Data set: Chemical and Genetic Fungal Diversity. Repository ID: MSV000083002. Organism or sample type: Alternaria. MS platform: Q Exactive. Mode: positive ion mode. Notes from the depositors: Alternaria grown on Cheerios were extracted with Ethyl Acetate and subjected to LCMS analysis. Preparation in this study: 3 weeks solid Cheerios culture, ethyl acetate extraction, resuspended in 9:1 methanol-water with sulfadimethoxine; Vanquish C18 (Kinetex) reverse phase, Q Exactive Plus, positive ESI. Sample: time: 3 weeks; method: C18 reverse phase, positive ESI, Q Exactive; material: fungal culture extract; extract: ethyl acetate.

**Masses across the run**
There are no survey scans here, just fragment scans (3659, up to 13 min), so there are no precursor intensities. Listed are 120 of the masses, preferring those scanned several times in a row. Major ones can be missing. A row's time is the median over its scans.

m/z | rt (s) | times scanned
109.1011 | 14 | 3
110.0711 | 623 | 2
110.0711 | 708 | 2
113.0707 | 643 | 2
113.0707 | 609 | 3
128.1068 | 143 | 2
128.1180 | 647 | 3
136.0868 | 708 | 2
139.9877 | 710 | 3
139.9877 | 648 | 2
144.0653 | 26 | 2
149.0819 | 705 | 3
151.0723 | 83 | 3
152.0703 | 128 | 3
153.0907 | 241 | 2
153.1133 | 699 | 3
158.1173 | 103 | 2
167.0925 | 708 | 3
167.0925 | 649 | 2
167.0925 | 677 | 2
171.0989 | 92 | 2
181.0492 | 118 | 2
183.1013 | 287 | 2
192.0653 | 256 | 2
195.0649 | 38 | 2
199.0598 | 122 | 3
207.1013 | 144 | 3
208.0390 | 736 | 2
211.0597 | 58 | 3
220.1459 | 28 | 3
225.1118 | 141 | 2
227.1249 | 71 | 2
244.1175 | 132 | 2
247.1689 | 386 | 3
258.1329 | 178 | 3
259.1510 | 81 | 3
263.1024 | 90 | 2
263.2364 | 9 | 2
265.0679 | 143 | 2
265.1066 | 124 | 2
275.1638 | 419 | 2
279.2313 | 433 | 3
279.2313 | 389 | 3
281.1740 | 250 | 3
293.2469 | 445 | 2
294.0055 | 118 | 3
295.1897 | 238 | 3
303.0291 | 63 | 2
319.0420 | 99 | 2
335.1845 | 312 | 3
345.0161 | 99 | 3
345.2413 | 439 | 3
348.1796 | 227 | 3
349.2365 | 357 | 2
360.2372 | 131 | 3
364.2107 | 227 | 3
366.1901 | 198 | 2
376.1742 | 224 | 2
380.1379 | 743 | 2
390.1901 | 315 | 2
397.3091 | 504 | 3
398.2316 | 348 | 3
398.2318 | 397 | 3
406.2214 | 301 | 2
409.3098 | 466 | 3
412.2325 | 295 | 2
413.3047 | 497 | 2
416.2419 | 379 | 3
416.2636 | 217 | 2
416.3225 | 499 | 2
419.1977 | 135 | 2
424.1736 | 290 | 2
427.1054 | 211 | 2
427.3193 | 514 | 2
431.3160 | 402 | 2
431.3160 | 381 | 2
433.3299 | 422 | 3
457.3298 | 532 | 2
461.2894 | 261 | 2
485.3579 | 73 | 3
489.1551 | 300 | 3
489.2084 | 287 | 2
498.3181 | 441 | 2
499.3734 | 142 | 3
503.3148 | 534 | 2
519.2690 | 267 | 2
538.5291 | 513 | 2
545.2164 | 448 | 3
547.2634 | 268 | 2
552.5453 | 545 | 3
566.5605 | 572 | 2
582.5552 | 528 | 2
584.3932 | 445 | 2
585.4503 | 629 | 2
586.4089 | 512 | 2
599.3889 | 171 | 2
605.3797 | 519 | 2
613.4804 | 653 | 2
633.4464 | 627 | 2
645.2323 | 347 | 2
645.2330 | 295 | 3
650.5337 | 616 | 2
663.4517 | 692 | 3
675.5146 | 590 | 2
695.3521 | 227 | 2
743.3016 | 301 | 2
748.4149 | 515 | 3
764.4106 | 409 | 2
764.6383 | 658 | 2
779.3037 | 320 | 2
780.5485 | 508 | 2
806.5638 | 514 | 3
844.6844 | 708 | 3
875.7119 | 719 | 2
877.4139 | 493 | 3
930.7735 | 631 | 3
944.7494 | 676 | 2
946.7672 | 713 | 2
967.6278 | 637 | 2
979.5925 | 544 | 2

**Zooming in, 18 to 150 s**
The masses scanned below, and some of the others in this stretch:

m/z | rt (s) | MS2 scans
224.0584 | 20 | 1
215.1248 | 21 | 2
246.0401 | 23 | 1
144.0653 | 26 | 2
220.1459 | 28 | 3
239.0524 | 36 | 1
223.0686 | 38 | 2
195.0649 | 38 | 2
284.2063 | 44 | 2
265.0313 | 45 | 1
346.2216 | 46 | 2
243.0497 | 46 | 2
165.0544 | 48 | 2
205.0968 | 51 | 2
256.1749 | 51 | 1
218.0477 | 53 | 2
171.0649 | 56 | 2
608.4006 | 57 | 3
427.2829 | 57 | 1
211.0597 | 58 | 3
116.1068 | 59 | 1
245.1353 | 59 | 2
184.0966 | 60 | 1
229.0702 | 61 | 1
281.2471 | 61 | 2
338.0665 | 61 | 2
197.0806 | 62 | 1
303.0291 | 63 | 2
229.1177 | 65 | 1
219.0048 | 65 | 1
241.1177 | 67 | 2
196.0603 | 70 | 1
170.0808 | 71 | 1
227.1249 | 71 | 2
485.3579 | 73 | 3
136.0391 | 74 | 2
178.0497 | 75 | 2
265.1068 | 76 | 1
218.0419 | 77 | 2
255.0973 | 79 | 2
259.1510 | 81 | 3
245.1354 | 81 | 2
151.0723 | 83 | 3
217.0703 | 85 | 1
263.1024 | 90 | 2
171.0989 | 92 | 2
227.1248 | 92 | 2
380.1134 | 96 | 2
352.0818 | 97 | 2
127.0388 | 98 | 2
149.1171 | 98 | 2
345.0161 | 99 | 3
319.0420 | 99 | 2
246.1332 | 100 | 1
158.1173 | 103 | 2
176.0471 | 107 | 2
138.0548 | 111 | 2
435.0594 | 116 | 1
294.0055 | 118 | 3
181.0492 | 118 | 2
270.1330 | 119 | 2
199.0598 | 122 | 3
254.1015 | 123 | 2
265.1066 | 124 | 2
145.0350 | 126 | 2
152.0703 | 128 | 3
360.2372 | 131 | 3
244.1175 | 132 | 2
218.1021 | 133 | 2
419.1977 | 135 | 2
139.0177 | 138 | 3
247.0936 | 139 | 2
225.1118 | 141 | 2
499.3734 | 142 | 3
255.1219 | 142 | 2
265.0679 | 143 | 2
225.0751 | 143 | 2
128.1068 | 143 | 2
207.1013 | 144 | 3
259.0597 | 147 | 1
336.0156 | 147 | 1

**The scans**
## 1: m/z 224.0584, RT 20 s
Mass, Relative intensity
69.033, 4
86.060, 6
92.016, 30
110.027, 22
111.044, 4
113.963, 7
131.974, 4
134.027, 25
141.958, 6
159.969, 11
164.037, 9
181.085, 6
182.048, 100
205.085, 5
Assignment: Tentative composition C7H14NO5S+. This spectrum alone may not be enough to confirm it.
Annotated peaks:
- m/z 69.033 C4H5O+
- m/z 86.060 C4H8NO+
- m/z 92.016 C2H6NOS+
- m/z 110.027 C2H8NO2S+
- m/z 111.044 C6H7O2+
- m/z 113.963 C3NO2S+
- m/z 134.027 C4H8NO2S+
- m/z 164.037 C5H10NO3S+
- m/z 182.048 C5H12NO4S+
Possible structures for C7H13NO5S [M+H]+ (probability):
- N-acetyl-methionine sulfone, CC(=O)NC(CCS(C)(=O)=O)C(=O)O, p=0.32
- not listed, p=0.68

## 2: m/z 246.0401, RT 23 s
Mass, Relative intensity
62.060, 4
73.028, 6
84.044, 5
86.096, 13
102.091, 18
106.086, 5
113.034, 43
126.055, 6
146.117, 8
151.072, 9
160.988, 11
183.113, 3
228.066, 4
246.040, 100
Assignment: By mass alone: 113.034 C4H5N2O2+, 62.060 C2H8NO+. Formula: undetermined. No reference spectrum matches.

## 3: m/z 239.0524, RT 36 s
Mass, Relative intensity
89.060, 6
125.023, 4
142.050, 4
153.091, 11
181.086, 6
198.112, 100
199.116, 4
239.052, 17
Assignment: Composition C9H12NaO6+; not identified further. This ion alone may not settle the call. Some main peaks are unassigned, so the spectrum may be mixed.

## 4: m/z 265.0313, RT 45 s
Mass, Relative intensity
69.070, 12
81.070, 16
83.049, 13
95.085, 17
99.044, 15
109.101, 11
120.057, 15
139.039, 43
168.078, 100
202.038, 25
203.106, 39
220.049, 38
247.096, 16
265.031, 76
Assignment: Tentative composition C10H10NaO7+. This ion alone may not settle the call.

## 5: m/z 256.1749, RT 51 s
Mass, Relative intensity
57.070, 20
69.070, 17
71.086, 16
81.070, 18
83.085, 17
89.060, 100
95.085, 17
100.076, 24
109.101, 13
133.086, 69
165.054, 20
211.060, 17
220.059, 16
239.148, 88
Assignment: Composition C10H26NO6+; not identified further.
Annotated peaks:
- m/z 57.070 C4H9+
- m/z 69.070 C5H9+
- m/z 71.086 C5H11+
- m/z 81.070 C6H9+
- m/z 83.085 C6H11+
- m/z 89.060 C4H9O2+
- m/z 95.085 C7H11+
- m/z 109.101 C8H13+
- m/z 239.148 C10H23O6+

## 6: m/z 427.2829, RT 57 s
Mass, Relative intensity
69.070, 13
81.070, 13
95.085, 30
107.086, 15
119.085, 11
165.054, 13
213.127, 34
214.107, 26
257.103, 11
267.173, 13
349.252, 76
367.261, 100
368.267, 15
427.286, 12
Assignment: Composition C27H39O4+; not identified further.
Annotated peaks:
- m/z 69.070 C5H9+
- m/z 81.070 C6H9+
- m/z 95.085 C7H11+
- m/z 107.086 C8H11+
- m/z 119.085 C9H11+
- m/z 165.054 C9H9O3+
- m/z 213.127 C15H17O+
- m/z 267.173 C19H23O+
- m/z 349.252 C25H33O+
- m/z 367.261 C25H35O2+
- m/z 427.286 C27H39O4+ (precursor)

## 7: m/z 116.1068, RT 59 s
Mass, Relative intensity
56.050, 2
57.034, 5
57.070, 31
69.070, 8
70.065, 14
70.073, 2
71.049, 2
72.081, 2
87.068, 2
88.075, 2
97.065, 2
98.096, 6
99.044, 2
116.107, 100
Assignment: Composition C6H14NO+; not identified further.
Annotated peaks:
- m/z 56.050 C3H6N+
- m/z 57.034 C3H5O+
- m/z 57.070 C4H9+
- m/z 69.070 C5H9+
- m/z 70.065 C4H8N+
- m/z 71.049 C4H7O+
- m/z 72.081 C4H10N+
- m/z 88.075 C4H10NO+
- m/z 98.096 C6H12N+
- m/z 116.107 C6H14NO+ (precursor)

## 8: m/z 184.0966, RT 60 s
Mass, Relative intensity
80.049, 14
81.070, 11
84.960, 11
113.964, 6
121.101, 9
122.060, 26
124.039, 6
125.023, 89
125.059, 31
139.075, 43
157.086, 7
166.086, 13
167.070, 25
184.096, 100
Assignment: Composition C9H14NO3+; not identified further.
Annotated peaks:
- m/z 80.049 C5H6N+
- m/z 81.070 C6H9+
- m/z 122.060 C7H8NO+
- m/z 124.039 C6H6NO2+
- m/z 125.023 C6H5O3+
- m/z 125.059 C7H9O2+
- m/z 139.075 C8H11O2+
- m/z 157.086 C8H13O3+
- m/z 166.086 C9H12NO2+
- m/z 167.070 C9H11O3+
- m/z 184.096 C9H14NO3+ (precursor)

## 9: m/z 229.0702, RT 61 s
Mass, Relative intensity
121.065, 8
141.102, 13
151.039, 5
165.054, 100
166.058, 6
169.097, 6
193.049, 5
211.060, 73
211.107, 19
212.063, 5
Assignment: Ion C10H13O6+, likely [M+H]+ of C10H12O6; structure open.
Annotated peaks:
- m/z 121.065 C8H9O+
- m/z 151.039 C8H7O3+
- m/z 165.054 C9H9O3+
- m/z 193.049 C10H9O4+
- m/z 211.060 C10H11O5+

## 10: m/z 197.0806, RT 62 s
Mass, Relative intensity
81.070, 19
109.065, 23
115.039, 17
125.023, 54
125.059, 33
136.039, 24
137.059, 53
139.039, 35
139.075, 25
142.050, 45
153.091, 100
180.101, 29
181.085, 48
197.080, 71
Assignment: Composition C10H13O4+; not identified further.
Annotated peaks:
- m/z 81.070 C6H9+
- m/z 109.065 C7H9O+
- m/z 115.039 C5H7O3+
- m/z 125.023 C6H5O3+
- m/z 125.059 C7H9O2+
- m/z 137.059 C8H9O2+
- m/z 139.039 C7H7O3+
- m/z 139.075 C8H11O2+
- m/z 153.091 C9H13O2+
- m/z 197.080 C10H13O4+ (precursor)

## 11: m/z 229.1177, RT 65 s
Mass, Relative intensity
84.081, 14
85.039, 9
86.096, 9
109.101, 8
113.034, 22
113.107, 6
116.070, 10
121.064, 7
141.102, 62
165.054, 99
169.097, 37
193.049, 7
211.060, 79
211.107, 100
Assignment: Ion C10H17N2O4+, likely [M+H]+ of C10H16N2O4; structure open. Likely class: Carboxylic acids and derivatives.
Annotated peaks:
- m/z 84.081 C5H10N+
- m/z 85.039 C3H5N2O+
- m/z 86.096 C5H12N+
- m/z 109.101 C8H13+
- m/z 113.034 C4H5N2O2+
- m/z 113.107 C6H13N2+
- m/z 116.070 C5H10NO2+
- m/z 121.064 C8H9O+
- m/z 141.102 C7H13N2O+
- m/z 165.054 C9H9O3+
- m/z 169.097 C8H13N2O2+
- m/z 211.107 C10H15N2O3+
Possible structures for C10H16N2O4 [M+H]+ (probability):
- CC(C)CC1NC(=O)C(CC(=O)O)NC1=O, p=0.22
- not listed, p=0.78

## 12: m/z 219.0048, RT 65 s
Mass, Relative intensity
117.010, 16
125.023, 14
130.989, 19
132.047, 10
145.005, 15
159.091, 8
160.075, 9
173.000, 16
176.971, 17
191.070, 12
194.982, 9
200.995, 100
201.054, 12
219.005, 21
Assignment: Ion C8H8ClO5+, likely [M+H]+ of C8H7ClO5; structure open.
Annotated peaks:
- m/z 117.010 C5H6ClO+
- m/z 125.023 C6H5O3+
- m/z 130.989 C5H4ClO2+
- m/z 145.005 C6H6ClO2+
- m/z 173.000 C7H6ClO3+
- m/z 200.995 C8H6ClO4+
- m/z 219.005 C8H8ClO5+ (precursor)

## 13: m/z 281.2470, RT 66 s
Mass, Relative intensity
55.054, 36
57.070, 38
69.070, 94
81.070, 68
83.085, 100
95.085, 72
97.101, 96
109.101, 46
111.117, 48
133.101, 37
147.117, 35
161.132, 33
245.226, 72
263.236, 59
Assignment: Composition C18H33O2+; not identified further. Likely class: Fatty Acyls.
Annotated peaks:
- m/z 55.054 C4H7+
- m/z 57.070 C4H9+
- m/z 69.070 C5H9+
- m/z 81.070 C6H9+
- m/z 83.085 C6H11+
- m/z 95.085 C7H11+
- m/z 97.101 C7H13+
- m/z 109.101 C8H13+
- m/z 111.117 C8H15+
- m/z 147.117 C11H15+
- m/z 245.226 C18H29+
- m/z 263.236 C18H31O+

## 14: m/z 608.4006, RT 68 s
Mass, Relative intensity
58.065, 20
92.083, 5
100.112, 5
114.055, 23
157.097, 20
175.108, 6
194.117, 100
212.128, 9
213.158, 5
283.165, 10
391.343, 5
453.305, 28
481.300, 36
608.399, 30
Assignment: Ion C31H54N5O7+, likely [M+H]+ of C31H53N5O7; structure open. Likely class: Peptidomimetics.
Annotated peaks:
- m/z 58.065 C3H8N+
- m/z 100.112 C6H14N+
- m/z 114.055 C5H8NO2+
- m/z 157.097 C7H13N2O2+
- m/z 175.108 C7H15N2O3+
- m/z 194.117 C11H16NO2+
- m/z 212.128 C11H18NO3+
- m/z 283.165 C14H23N2O4+
- m/z 391.343 C23H43N4O+
- m/z 453.305 C23H41N4O5+
- m/z 481.300 C24H41N4O6+
- m/z 608.399 C31H54N5O7+ (precursor)
Possible structures for C31H53N5O7 [M+H]+ (probability):
- CCC(C)C1NC(=O)C2CCCN2C(=O)C(C(C)CC)OC(=O)CCNC(=O)C(C)N(C)C(=O)C(C(C)CC)N(C)C1=O, p=0.07
- CCC(C)C1N=C(O)C2CCCN2C(=O)C(CC(C)C)OC(=O)CCN=C(O)C(C)N(C)C(=O)C(C(C)CC)N(C)C1=O, p=0.06
- not listed, p=0.87

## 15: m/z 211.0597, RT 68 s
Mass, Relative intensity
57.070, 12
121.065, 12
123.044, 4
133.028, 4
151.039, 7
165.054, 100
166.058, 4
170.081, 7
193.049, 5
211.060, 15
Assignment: Elutes with scan 9, and the two masses fit one molecule, C10H12O6, as [M+H]+ there and [M+H-H2O]+ here. That would make the ion C10H11O5+.
Annotated peaks:
- m/z 121.065 C8H9O+
- m/z 123.044 C7H7O2+
- m/z 133.028 C8H5O2+
- m/z 151.039 C8H7O3+
- m/z 165.054 C9H9O3+
- m/z 193.049 C10H9O4+
- m/z 211.060 C10H11O5+ (precursor)

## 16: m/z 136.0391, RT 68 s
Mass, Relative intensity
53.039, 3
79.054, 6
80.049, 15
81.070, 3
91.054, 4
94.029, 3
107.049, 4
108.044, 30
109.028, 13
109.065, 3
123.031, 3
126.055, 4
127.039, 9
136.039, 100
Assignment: Composition C7H6NO2+; not identified further.
Annotated peaks:
- m/z 53.039 C4H5+
- m/z 80.049 C5H6N+
- m/z 94.029 C5H4NO+
- m/z 108.044 C6H6NO+
- m/z 109.028 C6H5O2+
- m/z 123.031 C6H5NO2+•
- m/z 136.039 C7H6NO2+ (precursor)

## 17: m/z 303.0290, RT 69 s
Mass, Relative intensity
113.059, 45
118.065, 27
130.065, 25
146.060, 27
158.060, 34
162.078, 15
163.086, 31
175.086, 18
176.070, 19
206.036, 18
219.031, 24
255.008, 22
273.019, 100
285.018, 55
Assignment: Ion C12H13Cl2N2O3+, likely [M+H]+ of C12H12Cl2N2O3; structure open.
Annotated peaks:
- m/z 113.059 C6H9O2+
- m/z 118.065 C8H8N+
- m/z 130.065 C9H8N+
- m/z 146.060 C9H8NO+
- m/z 158.060 C10H8NO+
- m/z 162.078 C9H10N2O+•
- m/z 163.086 C9H11N2O+
- m/z 175.086 C10H11N2O+
- m/z 176.070 C10H10NO2+
- m/z 206.036 C11H9ClNO+
- m/z 219.031 C11H8ClN2O+
- m/z 255.008 C11H9Cl2N2O+
- m/z 273.019 C11H11Cl2N2O2+
- m/z 285.018 C12H11Cl2N2O2+

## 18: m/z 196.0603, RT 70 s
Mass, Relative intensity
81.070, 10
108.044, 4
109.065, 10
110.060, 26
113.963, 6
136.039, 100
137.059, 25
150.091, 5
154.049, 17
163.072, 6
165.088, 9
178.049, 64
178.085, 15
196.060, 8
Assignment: Ion C9H10NO4+, likely [M+H]+ of C9H9NO4; structure open.
Annotated peaks:
- m/z 81.070 C6H9+
- m/z 108.044 C6H6NO+
- m/z 109.065 C7H9O+
- m/z 110.060 C6H8NO+
- m/z 136.039 C7H6NO2+
- m/z 137.059 C8H9O2+
- m/z 154.049 C7H8NO3+
- m/z 178.049 C9H8NO3+
- m/z 196.060 C9H10NO4+ (precursor)

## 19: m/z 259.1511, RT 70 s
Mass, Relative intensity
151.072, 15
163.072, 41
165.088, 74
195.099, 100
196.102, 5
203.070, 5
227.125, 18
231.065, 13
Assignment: Ion C9H19N6O3+, likely [M+H]+ of C9H18N6O3; structure open. Likely class: Triazines.
Annotated peaks:
- m/z 163.072 C6H7N6+
- m/z 165.088 C6H9N6+
- m/z 195.099 C7H11N6O+
- m/z 227.125 C8H15N6O2+
Possible structures for C9H18N6O3 [M+H]+ (probability):
- COCNc1nc(NCOC)nc(NCOC)n1, p=0.45
- COCNc1nc(N)nc(N(COC)COC)n1, p=0.24
- not listed, p=0.31

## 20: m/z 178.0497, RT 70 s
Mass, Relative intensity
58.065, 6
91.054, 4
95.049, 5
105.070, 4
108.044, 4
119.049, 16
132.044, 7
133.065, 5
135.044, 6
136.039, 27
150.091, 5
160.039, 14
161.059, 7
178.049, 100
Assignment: Composition C9H8NO3+; not identified further.
Annotated peaks:
- m/z 91.054 C7H7+
- m/z 95.049 C6H7O+
- m/z 108.044 C6H6NO+
- m/z 119.049 C8H7O+
- m/z 132.044 C8H6NO+
- m/z 135.044 C8H7O2+
- m/z 136.039 C7H6NO2+
- m/z 160.039 C9H6NO2+
- m/z 178.049 C9H8NO3+ (precursor)

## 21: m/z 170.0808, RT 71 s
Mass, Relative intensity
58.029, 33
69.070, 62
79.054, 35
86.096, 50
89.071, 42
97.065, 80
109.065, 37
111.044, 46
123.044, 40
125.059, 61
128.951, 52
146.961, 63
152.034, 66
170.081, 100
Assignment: Composition C8H12NO3+; not identified further.
Annotated peaks:
- m/z 58.029 C2H4NO+
- m/z 69.070 C5H9+
- m/z 79.054 C6H7+
- m/z 86.096 C5H12N+
- m/z 97.065 C6H9O+
- m/z 109.065 C7H9O+
- m/z 111.044 C6H7O2+
- m/z 123.044 C7H7O2+
- m/z 125.059 C7H9O2+
- m/z 170.081 C8H12NO3+ (precursor)

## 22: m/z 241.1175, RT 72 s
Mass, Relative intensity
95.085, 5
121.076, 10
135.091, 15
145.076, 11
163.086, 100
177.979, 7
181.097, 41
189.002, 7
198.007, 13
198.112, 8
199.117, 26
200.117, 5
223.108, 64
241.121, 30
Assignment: Ion C11H17N2O4+, likely [M+H]+ of C11H16N2O4; structure open.
Annotated peaks:
- m/z 95.085 C7H11+
- m/z 121.076 C7H9N2+
- m/z 135.091 C8H11N2+
- m/z 145.076 C9H9N2+
- m/z 163.086 C9H11N2O+
- m/z 181.097 C9H13N2O2+
- m/z 198.112 C10H16NO3+
- m/z 223.108 C11H15N2O3+

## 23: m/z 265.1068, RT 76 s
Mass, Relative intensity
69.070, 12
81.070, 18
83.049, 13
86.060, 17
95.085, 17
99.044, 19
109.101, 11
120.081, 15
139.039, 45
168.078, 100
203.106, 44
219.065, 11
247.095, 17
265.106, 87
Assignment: Precursor ion composition C14H17O5+; no structure assigned.
Annotated peaks:
- m/z 69.070 C5H9+
- m/z 81.070 C6H9+
- m/z 83.049 C5H7O+
- m/z 95.085 C7H11+
- m/z 99.044 C5H7O2+
- m/z 109.101 C8H13+
- m/z 139.039 C7H7O3+
- m/z 168.078 C9H12O3+•
- m/z 203.106 C13H15O2+
- m/z 219.065 C12H11O4+
- m/z 247.095 C14H15O4+
- m/z 265.106 C14H17O5+ (precursor)

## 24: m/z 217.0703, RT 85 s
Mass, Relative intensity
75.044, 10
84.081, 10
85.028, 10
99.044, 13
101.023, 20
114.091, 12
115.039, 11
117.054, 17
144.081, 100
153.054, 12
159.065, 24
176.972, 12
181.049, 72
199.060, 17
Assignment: Precursor loses H2O to 199.060, 2 H2O to 181.049, CH2O2 + H2O to 153.054, C5H8O4 to 85.028. By mass alone: 159.065 C7H11O4+, 153.054 C8H9O3+, 117.054 C5H9O3+, 115.039 C5H7O3+, 101.023 C4H5O3+, 99.044 C5H7O2+, 85.028 C4H5O2+, 75.044 C3H7O2+. Formula: undetermined. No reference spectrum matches.

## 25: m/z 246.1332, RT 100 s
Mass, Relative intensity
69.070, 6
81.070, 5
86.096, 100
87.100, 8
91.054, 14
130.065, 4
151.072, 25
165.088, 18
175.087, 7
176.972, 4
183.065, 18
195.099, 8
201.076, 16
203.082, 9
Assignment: Ion C11H20NO5+, likely [M+H]+ of C11H19NO5; structure open. Likely class: Carboxylic acids and derivatives.
Annotated peaks:
- m/z 69.070 C5H9+
- m/z 81.070 C6H9+
- m/z 86.096 C5H12N+
- m/z 91.054 C7H7+
- m/z 130.065 C9H8N+
- m/z 183.065 C9H11O4+
- m/z 201.076 C9H13O5+

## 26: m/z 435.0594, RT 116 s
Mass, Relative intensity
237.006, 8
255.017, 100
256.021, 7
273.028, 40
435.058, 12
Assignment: Tentative formulas, best first: C17H15N4O8S+ 0.61. Under C17H15N4O8S+: peaks explained: 273.028 C8H9N4O5S+, 237.006 C7H9O7S+. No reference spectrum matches.

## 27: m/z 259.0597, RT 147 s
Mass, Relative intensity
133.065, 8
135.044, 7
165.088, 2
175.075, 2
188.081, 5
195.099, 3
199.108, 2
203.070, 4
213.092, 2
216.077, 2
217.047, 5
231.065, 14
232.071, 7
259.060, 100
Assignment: Ion C14H11O5+, likely [M+H]+ of C14H10O5; structure open.

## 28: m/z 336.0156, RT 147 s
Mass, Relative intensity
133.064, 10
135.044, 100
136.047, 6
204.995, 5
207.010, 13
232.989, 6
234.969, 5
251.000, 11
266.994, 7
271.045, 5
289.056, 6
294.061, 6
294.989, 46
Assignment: Likely calcium adduct ion: CaC10H15NO7Cl+.

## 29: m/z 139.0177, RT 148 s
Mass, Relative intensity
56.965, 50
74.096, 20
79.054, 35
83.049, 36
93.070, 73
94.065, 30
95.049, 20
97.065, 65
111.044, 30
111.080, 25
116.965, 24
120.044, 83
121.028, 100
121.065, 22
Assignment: Formula: undetermined. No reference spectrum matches.

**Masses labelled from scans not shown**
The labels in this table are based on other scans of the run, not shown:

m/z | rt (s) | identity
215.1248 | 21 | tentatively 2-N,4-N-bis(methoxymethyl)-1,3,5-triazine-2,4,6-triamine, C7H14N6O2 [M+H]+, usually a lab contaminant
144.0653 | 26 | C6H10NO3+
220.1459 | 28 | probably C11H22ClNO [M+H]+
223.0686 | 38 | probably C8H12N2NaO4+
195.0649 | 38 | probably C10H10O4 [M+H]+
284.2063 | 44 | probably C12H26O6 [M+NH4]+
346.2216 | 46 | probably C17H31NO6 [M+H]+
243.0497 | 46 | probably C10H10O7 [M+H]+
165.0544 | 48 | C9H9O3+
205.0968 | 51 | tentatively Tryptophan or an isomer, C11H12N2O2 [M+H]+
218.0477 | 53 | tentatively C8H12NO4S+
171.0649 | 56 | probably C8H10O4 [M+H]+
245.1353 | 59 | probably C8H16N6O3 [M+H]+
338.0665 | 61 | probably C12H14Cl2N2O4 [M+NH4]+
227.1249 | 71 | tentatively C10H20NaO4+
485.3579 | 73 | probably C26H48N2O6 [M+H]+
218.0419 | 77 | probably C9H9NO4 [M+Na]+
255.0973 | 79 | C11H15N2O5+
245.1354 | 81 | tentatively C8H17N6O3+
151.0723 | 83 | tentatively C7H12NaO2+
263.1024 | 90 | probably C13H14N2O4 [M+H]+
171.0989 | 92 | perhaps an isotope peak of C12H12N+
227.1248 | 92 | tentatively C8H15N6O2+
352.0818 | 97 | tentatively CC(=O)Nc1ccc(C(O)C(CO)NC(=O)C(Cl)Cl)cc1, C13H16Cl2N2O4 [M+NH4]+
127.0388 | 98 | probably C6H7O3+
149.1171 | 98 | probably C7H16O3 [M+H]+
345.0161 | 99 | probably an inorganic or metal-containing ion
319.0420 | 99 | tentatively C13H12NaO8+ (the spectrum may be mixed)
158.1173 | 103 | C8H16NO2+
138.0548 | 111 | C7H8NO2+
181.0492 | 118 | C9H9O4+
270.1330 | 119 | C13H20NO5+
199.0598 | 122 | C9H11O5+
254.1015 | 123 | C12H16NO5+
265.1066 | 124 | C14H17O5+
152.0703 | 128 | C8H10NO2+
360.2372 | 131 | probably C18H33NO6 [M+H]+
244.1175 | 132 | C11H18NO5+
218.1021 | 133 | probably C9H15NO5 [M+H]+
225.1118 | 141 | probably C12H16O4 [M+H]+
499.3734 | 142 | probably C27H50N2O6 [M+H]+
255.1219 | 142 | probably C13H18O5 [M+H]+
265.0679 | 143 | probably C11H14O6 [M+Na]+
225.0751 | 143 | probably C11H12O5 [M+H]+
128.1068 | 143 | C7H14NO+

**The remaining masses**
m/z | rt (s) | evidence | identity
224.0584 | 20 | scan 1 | tentatively C7H14NO5S+
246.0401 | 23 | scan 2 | unknown
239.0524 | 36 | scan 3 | probably C9H12NaO6+ (the spectrum may be mixed)
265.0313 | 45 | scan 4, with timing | probably [M+Na]+ of the molecule that gives 243.0497 (C10H10O7)
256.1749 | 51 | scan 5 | C10H26NO6+
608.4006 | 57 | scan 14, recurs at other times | probably C31H53N5O7 [M+H]+ (perhaps background, or a peak's tail)
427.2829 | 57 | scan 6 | C27H39O4+
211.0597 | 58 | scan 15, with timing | probably [M+H-H2O]+ of the molecule that gives 229.0702 (C10H12O6)
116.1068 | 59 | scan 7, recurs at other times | C6H14NO+ (perhaps background, or a peak's tail)
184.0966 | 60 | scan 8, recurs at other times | C9H14NO3+ (perhaps background, or a peak's tail)
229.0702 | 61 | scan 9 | probably C10H12O6 [M+H]+
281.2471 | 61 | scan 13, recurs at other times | C18H33O2+ (perhaps background, or a peak's tail)
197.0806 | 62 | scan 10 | C10H13O4+
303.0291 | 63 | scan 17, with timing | probably [M+H-H2O]+ of the molecule that gives 338.0665 (C12H14Cl2N2O4)
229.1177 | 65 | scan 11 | probably C10H16N2O4 [M+H]+
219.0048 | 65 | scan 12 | probably C8H7ClO5 [M+H]+
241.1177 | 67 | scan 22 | probably C11H16N2O4 [M+H]+
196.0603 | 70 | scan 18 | probably C9H9NO4 [M+H]+
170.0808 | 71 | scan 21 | C8H12NO3+
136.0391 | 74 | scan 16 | C7H6NO2+
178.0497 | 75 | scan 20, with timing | probably [M+H-H2O]+ of the molecule that gives 218.0419 (C9H9NO4)
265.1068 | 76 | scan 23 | C14H17O5+
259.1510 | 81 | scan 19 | probably C9H18N6O3 [M+H]+
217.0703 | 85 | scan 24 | unknown
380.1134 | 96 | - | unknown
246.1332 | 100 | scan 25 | probably C11H19NO5 [M+H]+
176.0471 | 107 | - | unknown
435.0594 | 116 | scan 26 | unknown
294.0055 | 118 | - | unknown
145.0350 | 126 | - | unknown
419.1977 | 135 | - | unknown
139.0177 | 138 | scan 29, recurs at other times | unknown (perhaps background, or a peak's tail)
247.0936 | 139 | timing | probably [M+Na]+ of the molecule that gives 225.1118 (C12H16O4)
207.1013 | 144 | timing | probably [M+H-H2O]+ of the molecule that gives 225.1118 (C12H16O4)
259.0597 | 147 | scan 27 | probably C14H10O5 [M+H]+
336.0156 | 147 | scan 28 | probably a calcium adduct ion

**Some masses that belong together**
- At 46 s, 2 masses probably come from one molecule, C10H10O7: 243.0497 [M+H]+ and 265.0313 [M+Na]+.
- At 61 s, 2 masses probably come from one molecule, C10H12O6: 229.0702 [M+H]+ and 211.0597 [M+H-H2O]+.
- At 61 s, 2 masses probably come from one molecule, C12H14Cl2N2O4: 338.0665 [M+NH4]+ and 303.0291 [M+H-H2O]+.
- At 77 s, 2 masses probably come from one molecule, C9H9NO4: 218.0419 [M+Na]+ and 178.0497 [M+H-H2O]+.
- At 141 s, 3 masses probably come from one molecule, C12H16O4: 225.1118 [M+H]+, 247.0936 [M+Na]+ and 207.1013 [M+H-H2O]+.